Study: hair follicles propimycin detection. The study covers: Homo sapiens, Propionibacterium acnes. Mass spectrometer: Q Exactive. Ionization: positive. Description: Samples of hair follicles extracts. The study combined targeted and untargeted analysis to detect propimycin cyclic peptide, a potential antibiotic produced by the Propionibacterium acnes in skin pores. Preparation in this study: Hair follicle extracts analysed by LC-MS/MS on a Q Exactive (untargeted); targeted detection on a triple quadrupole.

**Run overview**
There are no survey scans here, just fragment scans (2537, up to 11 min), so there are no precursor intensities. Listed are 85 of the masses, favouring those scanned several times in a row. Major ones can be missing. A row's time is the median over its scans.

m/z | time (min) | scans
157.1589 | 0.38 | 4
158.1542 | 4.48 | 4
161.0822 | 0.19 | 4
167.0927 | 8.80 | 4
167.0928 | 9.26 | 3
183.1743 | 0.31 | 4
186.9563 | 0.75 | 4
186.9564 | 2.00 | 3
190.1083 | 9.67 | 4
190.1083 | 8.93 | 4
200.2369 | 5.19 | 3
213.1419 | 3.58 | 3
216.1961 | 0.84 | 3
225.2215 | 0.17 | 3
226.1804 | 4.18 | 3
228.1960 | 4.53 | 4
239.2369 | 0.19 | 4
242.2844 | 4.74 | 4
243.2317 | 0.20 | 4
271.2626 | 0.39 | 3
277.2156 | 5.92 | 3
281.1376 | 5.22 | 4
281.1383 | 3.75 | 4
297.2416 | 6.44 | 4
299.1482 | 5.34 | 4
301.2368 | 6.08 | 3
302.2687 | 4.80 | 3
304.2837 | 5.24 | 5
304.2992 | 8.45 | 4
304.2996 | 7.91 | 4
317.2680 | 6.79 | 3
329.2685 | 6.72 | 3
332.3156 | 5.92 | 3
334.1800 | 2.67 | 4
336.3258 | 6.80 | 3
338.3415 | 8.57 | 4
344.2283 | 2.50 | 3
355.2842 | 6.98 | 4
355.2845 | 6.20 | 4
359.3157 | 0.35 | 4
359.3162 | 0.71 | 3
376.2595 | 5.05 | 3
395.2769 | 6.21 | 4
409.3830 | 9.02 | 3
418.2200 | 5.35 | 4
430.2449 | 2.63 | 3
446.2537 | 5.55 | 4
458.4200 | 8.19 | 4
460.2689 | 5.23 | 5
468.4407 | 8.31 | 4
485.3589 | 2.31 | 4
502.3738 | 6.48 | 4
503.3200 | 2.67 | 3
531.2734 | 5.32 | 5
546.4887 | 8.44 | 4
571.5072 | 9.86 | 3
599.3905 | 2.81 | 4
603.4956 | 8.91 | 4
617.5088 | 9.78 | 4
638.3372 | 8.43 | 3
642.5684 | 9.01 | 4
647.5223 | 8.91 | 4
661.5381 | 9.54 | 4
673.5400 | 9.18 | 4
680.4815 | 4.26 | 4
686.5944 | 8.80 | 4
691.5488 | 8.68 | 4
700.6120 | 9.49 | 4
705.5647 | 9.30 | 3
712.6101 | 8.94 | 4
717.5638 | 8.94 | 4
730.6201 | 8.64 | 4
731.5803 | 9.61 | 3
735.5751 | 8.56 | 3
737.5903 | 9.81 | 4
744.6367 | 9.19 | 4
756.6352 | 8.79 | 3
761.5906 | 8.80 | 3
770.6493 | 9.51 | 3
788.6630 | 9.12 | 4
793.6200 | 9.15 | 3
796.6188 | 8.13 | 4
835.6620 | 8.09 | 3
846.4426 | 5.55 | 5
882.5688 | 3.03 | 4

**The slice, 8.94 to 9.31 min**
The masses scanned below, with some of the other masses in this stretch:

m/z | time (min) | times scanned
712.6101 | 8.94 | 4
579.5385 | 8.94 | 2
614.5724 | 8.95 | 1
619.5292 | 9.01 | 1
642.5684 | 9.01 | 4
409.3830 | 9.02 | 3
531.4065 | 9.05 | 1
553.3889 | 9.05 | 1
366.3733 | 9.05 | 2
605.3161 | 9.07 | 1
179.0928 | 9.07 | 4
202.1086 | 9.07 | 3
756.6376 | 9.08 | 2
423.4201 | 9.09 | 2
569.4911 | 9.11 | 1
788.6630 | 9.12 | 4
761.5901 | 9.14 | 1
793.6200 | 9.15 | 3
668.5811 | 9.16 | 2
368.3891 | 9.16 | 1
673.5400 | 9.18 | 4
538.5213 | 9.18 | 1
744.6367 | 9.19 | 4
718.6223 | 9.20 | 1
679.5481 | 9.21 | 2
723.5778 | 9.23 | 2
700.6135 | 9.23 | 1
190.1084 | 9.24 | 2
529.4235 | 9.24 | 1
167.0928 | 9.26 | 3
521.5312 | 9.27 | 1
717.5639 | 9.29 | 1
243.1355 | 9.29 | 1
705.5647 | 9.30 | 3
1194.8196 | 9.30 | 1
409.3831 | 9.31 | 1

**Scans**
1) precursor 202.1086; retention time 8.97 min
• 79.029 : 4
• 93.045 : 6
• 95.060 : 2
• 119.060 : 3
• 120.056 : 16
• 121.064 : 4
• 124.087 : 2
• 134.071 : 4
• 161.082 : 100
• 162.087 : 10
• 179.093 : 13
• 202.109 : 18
The ion is C10H12N5+.
Fragment ions: 202.109 = precursor; 161.082 = C8H9N4+ (loss of C2H3N); 134.071 = C7H8N3+ (loss of C3H4N2); 120.056 = C6H6N3+ (loss of C4H6N2); 93.045 = C5H5N2+; 79.029 = C4H3N2+

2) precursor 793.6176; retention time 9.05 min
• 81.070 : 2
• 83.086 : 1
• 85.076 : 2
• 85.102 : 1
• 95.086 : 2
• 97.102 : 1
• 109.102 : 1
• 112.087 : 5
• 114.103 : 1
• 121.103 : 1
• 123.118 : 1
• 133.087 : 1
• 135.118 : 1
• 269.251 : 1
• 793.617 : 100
Small ions: 133.087 C6H13O3+, 95.086 C7H11+, 85.102 C6H13+, 85.076 C4H9N2+, 83.086 C6H11+, 81.070 C6H9+.

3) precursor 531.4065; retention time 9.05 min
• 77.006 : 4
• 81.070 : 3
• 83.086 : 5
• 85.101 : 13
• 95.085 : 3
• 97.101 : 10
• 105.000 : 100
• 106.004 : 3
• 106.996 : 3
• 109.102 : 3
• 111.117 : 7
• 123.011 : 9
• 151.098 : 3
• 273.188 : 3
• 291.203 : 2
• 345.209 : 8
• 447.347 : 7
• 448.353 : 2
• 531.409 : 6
C30H59O5S+; most likely C30H58O5S as [M+H]+. No structure assigned. Likely class: Carboxylic acids and derivatives.
Chance of each structure for C30H58O5S [M+H]+: Didodecyl 3,3'-sulphinylbispropionate, CCCCCCCCCCCCOC(=O)CC[S+]([O-])CCC(=O)OCCCCCCCCCCCC 0.44; CCCCCCCCCCCCOC(=O)CCSCCC(=O)OCCCCCCC(O)CCCCC 0.04; CCCCCCCCCCCCOC(=O)CCSCC(O)C(=O)OCCCCCCCCCCCC 0.03; CCCCCCCCCCCCOC(=O)CCSCCC(=O)OCCCCCCCCCCCCO (in silico) 0.03; none of these 0.46
Fragment ions: 531.409 = precursor; 345.209 = C18H33O4S+; 123.011 = C3H7O3S+; 111.117 = C8H15+; 105.000 = C3H5O2S+; 97.101 = C7H13+; 85.101 = C6H13+; 83.086 = C6H11+; 77.006 = C2H5OS+

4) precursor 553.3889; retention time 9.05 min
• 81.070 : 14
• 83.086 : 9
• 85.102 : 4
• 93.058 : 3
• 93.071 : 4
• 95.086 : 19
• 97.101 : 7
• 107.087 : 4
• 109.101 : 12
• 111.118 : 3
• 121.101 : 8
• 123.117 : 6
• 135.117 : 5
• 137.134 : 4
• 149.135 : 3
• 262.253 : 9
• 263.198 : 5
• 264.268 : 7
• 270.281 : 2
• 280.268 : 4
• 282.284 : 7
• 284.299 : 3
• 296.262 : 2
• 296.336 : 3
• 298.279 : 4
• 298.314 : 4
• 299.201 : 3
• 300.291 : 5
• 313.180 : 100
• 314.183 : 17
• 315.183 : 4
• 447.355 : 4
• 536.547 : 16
Appears at about the same time as scan 3, and together they fit one molecule, C30H58O5S, as [M+H]+ there and [M+Na]+ here. Likely CCCCCCCCCCCCOC(=O)CCSCCC(=O)OCCCCCCC(O)CCCCC or a close isomer (C30H58O5S, [M+Na]+). Likely class: Carboxylic acids and derivatives. Another ion of the same compound would help confirm this.
Fragment ions: 313.180 = C15H30NaO3S+; 263.198 = C15H28NaO2+; 109.101 = C8H13+; 97.101 = C7H13+; 95.086 = C7H11+; 85.102 = C6H13+; 83.086 = C6H11+; 81.070 = C6H9+

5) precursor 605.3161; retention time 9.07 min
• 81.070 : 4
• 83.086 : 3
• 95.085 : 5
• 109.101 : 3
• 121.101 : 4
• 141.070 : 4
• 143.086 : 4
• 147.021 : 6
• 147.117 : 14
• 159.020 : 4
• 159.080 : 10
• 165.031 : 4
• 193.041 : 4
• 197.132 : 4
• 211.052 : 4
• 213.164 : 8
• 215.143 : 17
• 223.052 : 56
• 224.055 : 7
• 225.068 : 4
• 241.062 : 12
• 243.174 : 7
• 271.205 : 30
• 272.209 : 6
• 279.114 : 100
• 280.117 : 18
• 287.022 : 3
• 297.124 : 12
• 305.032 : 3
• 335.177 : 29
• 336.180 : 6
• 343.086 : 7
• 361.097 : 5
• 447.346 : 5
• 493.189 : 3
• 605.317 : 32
C33H50O6P2, [M+H]+: Bis (2,4-di-tert-butylphenyl) pentaerythritol diphosphite or an isomer (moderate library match). P1(Oc2ccc(C(C)(C)C)cc2C(C)(C)C)OCC2(CO1)COP(Oc1ccc(C(C)(C)C)cc1C(C)(C)C)OC2.
Fragment ions: 605.317 = precursor; 279.114 = C15H20O3P+; 271.205 = C19H27O+; 243.174 = C17H23O+; 223.052 = C11H12O3P+; 215.143 = C15H19O+; 213.164 = C16H21+; 211.052 = C10H12O3P+; 197.132 = C15H17+; 159.080 = C11H11O+; 159.020 = C6H8O3P+; 147.117 = C11H15+; 147.021 = C5H8O3P+; 143.086 = C11H11+; 141.070 = C11H9+

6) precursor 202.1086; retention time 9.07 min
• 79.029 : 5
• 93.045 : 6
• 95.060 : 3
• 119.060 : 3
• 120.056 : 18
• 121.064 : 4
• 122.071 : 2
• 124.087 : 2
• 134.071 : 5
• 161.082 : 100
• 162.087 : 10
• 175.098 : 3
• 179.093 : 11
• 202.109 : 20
The ion is C10H12N5+.
Fragment ions: 202.109 = precursor; 161.082 = C8H9N4+ (loss of C2H3N); 134.071 = C7H8N3+ (loss of C3H4N2); 120.056 = C6H6N3+ (loss of C4H6N2); 93.045 = C5H5N2+; 79.029 = C4H3N2+

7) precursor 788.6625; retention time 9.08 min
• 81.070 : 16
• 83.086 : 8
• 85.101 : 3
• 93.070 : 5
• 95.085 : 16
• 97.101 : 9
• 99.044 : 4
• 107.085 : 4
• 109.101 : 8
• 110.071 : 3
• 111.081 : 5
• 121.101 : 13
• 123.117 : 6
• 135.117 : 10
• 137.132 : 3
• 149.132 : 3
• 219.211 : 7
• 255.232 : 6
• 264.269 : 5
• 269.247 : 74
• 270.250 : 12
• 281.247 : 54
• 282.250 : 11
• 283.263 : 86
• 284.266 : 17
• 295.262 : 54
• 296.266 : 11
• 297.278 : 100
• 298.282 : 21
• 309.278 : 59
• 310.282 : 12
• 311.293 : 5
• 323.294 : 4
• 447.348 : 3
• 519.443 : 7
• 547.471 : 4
Small ions: 109.101 C8H13+, 97.101 C7H13+, 95.085 C7H11+, 83.086 C6H11+, 81.070 C6H9+.

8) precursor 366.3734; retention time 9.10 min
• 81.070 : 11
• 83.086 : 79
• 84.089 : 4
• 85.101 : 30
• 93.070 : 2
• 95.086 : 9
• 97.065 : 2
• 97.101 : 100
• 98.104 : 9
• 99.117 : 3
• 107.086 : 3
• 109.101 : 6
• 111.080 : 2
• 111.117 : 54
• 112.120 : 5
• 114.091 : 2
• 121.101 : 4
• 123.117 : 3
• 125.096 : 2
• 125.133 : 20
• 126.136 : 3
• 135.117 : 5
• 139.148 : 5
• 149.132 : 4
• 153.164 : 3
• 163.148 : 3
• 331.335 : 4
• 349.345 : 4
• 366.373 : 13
The ion is C24H48NO+.
Fragment ions: 366.373 = precursor; 349.345 = C24H45O+ (loss of NH3); 149.132 = C11H17+; 139.148 = C10H19+; 125.133 = C9H17+; 111.117 = C8H15+; 109.101 = C8H13+; 97.101 = C7H13+; 95.086 = C7H11+; 85.101 = C6H13+; 83.086 = C6H11+; 81.070 = C6H9+

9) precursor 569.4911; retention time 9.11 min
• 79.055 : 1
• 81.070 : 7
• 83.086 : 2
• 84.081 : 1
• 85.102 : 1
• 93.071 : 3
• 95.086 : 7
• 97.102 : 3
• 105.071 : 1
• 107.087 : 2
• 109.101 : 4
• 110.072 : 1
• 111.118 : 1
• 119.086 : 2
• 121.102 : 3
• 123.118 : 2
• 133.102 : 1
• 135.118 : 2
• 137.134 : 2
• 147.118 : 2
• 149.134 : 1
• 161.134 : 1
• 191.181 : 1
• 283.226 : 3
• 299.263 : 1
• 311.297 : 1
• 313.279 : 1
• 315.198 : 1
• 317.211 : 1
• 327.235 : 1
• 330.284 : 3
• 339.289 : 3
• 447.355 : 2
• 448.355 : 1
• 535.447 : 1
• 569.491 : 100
Small ions: 119.086 C9H11+, 111.118 C8H15+, 109.101 C8H13+, 95.086 C7H11+, 93.071 C7H9+, 85.102 C6H13+, 84.081 C5H10N+, 83.086 C6H11+, 81.070 C6H9+, 79.055 C6H7+.

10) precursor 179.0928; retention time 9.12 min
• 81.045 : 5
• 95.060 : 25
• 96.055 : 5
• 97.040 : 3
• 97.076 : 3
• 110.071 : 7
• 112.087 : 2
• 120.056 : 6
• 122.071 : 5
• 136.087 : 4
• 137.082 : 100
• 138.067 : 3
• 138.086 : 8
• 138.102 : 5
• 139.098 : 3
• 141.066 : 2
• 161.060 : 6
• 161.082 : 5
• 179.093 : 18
C8H11N4O+; most likely C8H10N4O as [M+H]+. No structure assigned.
Fragment ions: 179.093 = precursor; 161.082 = C8H9N4+ (loss of H2O); 137.082 = C6H9N4+ (loss of C2H2O); 136.087 = C7H10N3+ (loss of HNCO); 122.071 = C6H8N3+ (loss of C2H3NO); 120.056 = C6H6N3+ (loss of C2H5NO); 110.071 = C5H8N3+ (loss of C3H3NO); 96.055 = C4H6N3+ (loss of C4H5NO); 95.060 = C5H7N2+ (loss of C3H4N2O); 81.045 = C4H5N2+ (loss of C4H6N2O)

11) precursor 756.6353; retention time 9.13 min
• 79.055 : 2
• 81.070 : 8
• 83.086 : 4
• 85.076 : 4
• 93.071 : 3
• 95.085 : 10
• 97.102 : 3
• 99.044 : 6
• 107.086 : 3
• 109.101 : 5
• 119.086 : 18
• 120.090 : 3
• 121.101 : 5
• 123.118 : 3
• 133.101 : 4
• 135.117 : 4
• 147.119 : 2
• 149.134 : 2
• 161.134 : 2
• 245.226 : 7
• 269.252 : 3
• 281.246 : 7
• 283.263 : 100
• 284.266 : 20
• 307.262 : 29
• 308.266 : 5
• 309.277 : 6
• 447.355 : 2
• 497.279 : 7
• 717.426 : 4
Candidate ion formulas, none certain: C44H86NO8+ 0.66. The first would be C44H85NO8 as [M+H]+. Assuming C44H86NO8+: fragment formulas: 309.277 C20H37O2+, 307.262 C20H35O2+, 283.263 C18H35O2+, 281.246 C18H33O2+, 245.226 C18H29+, 119.086 C9H11+, 109.101 C8H13+, 99.044 C5H7O2+, 95.085 C7H11+, 83.086 C6H11+, 81.070 C6H9+.

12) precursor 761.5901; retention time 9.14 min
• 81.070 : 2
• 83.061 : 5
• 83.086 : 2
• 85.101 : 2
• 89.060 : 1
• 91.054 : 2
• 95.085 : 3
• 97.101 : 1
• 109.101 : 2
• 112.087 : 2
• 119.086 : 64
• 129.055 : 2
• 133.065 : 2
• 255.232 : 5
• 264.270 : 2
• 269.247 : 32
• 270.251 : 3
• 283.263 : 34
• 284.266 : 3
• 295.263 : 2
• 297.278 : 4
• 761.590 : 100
Small ions: 119.086 C9H11+, 83.061 C4H7N2+.

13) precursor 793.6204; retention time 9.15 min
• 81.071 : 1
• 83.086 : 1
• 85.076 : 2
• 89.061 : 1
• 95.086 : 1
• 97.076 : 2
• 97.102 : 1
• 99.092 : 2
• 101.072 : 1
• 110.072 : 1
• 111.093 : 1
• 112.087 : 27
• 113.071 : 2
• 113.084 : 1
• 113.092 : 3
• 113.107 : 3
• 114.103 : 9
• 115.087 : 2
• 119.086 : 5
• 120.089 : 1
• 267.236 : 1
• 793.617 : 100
Small ions: 119.086 C9H11+, 115.087 C5H11N2O+, 113.107 C6H13N2+, 113.071 C5H9N2O+, 99.092 C5H11N2+, 97.076 C5H9N2+, 89.061 C4H9O2+, 85.076 C4H9N2+.

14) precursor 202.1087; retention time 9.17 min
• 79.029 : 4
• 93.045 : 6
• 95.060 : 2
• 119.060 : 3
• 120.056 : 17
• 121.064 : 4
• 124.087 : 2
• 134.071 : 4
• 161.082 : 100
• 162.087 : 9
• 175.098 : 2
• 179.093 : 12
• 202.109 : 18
The ion is C10H12N5+.
Fragment ions: 202.109 = precursor; 161.082 = C8H9N4+ (loss of C2H3N); 134.071 = C7H8N3+ (loss of C3H4N2); 120.056 = C6H6N3+ (loss of C4H6N2); 93.045 = C5H5N2+; 79.029 = C4H3N2+

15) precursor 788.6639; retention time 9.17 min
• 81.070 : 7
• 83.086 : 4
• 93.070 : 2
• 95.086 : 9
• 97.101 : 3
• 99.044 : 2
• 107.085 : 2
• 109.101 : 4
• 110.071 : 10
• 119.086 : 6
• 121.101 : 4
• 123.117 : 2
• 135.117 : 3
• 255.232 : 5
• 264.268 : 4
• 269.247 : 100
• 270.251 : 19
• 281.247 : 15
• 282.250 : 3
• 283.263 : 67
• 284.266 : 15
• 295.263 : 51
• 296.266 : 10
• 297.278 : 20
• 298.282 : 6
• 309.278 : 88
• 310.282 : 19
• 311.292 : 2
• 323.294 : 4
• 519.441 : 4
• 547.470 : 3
Small ions: 119.086 C9H11+, 95.086 C7H11+, 81.070 C6H9+.

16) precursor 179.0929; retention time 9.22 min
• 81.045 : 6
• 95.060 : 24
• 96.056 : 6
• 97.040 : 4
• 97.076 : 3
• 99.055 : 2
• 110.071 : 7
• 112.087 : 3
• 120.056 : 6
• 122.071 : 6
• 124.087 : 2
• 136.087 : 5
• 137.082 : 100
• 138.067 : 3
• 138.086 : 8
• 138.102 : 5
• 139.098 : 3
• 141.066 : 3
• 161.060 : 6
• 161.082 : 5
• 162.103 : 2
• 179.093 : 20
C8H11N4O+; most likely C8H10N4O as [M+H]+. No structure assigned.
Fragment ions: 179.093 = precursor; 161.082 = C8H9N4+ (loss of H2O); 137.082 = C6H9N4+ (loss of C2H2O); 136.087 = C7H10N3+ (loss of HNCO); 122.071 = C6H8N3+ (loss of C2H3NO); 120.056 = C6H6N3+ (loss of C2H5NO); 110.071 = C5H8N3+ (loss of C3H3NO); 96.056 = C4H6N3+ (loss of C4H5NO); 95.060 = C5H7N2+ (loss of C3H4N2O); 81.045 = C4H5N2+ (loss of C4H6N2O)

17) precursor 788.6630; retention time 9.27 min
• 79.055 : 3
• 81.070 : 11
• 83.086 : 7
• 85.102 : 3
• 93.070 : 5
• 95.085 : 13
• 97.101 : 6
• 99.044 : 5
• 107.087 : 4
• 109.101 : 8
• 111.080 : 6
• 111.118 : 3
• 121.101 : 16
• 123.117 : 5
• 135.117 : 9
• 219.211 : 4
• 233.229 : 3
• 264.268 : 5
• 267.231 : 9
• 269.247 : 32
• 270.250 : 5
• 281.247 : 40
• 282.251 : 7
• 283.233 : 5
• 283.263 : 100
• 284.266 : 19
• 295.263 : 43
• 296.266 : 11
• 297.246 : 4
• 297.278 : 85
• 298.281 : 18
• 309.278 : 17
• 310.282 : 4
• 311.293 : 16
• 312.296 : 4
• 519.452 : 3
Small ions: 109.101 C8H13+, 97.101 C7H13+, 95.085 C7H11+, 83.086 C6H11+, 81.070 C6H9+.

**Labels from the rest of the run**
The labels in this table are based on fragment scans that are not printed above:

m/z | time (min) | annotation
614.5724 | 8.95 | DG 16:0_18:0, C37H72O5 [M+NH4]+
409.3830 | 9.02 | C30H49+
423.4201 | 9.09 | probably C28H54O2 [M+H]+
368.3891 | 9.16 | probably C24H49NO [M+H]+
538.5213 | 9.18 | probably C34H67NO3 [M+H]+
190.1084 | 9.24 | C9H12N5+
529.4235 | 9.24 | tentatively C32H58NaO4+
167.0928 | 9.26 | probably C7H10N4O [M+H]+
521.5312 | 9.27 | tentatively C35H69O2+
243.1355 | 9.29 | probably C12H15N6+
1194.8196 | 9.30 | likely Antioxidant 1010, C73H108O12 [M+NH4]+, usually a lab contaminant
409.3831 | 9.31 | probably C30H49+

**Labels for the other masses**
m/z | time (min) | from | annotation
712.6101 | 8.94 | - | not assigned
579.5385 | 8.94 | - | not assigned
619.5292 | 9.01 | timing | probably [M+Na]+ of the molecule that gives 614.5724 (DG 16:0_18:0)
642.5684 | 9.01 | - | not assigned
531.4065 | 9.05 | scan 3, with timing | probably [M+H]+ of the molecule that gives 553.3889 (likely CCCCCCCCCCCCOC(=O)CCSCCC(=O)OCCCCCCC(O)CCCCC or an isomer), usually a lab contaminant
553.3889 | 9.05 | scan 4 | likely CCCCCCCCCCCCOC(=O)CCSCCC(=O)OCCCCCCC(O)CCCCC or an isomer, C30H58O5S [M+Na]+, usually a lab contaminant
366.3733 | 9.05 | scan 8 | C24H48NO+
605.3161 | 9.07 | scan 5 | tentatively Bis (2,4-di-tert-butylphenyl) pentaerythritol diphosphite or an isomer, C33H50O6P2 [M+H]+, usually a lab contaminant
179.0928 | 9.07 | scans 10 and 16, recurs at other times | probably C8H10N4O [M+H]+ (perhaps background, or a peak's tail)
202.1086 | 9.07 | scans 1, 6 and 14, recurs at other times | C10H12N5+ (perhaps background, or a peak's tail)
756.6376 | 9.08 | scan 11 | not assigned
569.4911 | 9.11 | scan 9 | not assigned
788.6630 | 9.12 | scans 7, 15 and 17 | not assigned
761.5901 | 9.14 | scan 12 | not assigned
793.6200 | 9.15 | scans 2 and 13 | not assigned
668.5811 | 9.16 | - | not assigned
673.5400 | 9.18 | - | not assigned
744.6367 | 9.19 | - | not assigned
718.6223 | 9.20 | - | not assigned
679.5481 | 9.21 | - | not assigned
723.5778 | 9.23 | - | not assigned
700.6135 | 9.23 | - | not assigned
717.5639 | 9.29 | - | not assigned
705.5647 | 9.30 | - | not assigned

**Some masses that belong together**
- At 8.95 min, 2 masses probably come from one molecule, DG 16:0_18:0 (C37H72O5): 614.5724 [M+NH4]+ and 619.5292 [M+Na]+.
- At 9.05 min, 2 masses probably come from one molecule, likely CCCCCCCCCCCCOC(=O)CCSCCC(=O)OCCCCCCC(O)CCCCC or an isomer (C30H58O5S), usually a lab contaminant: 553.3889 [M+Na]+ and 531.4065 [M+H]+.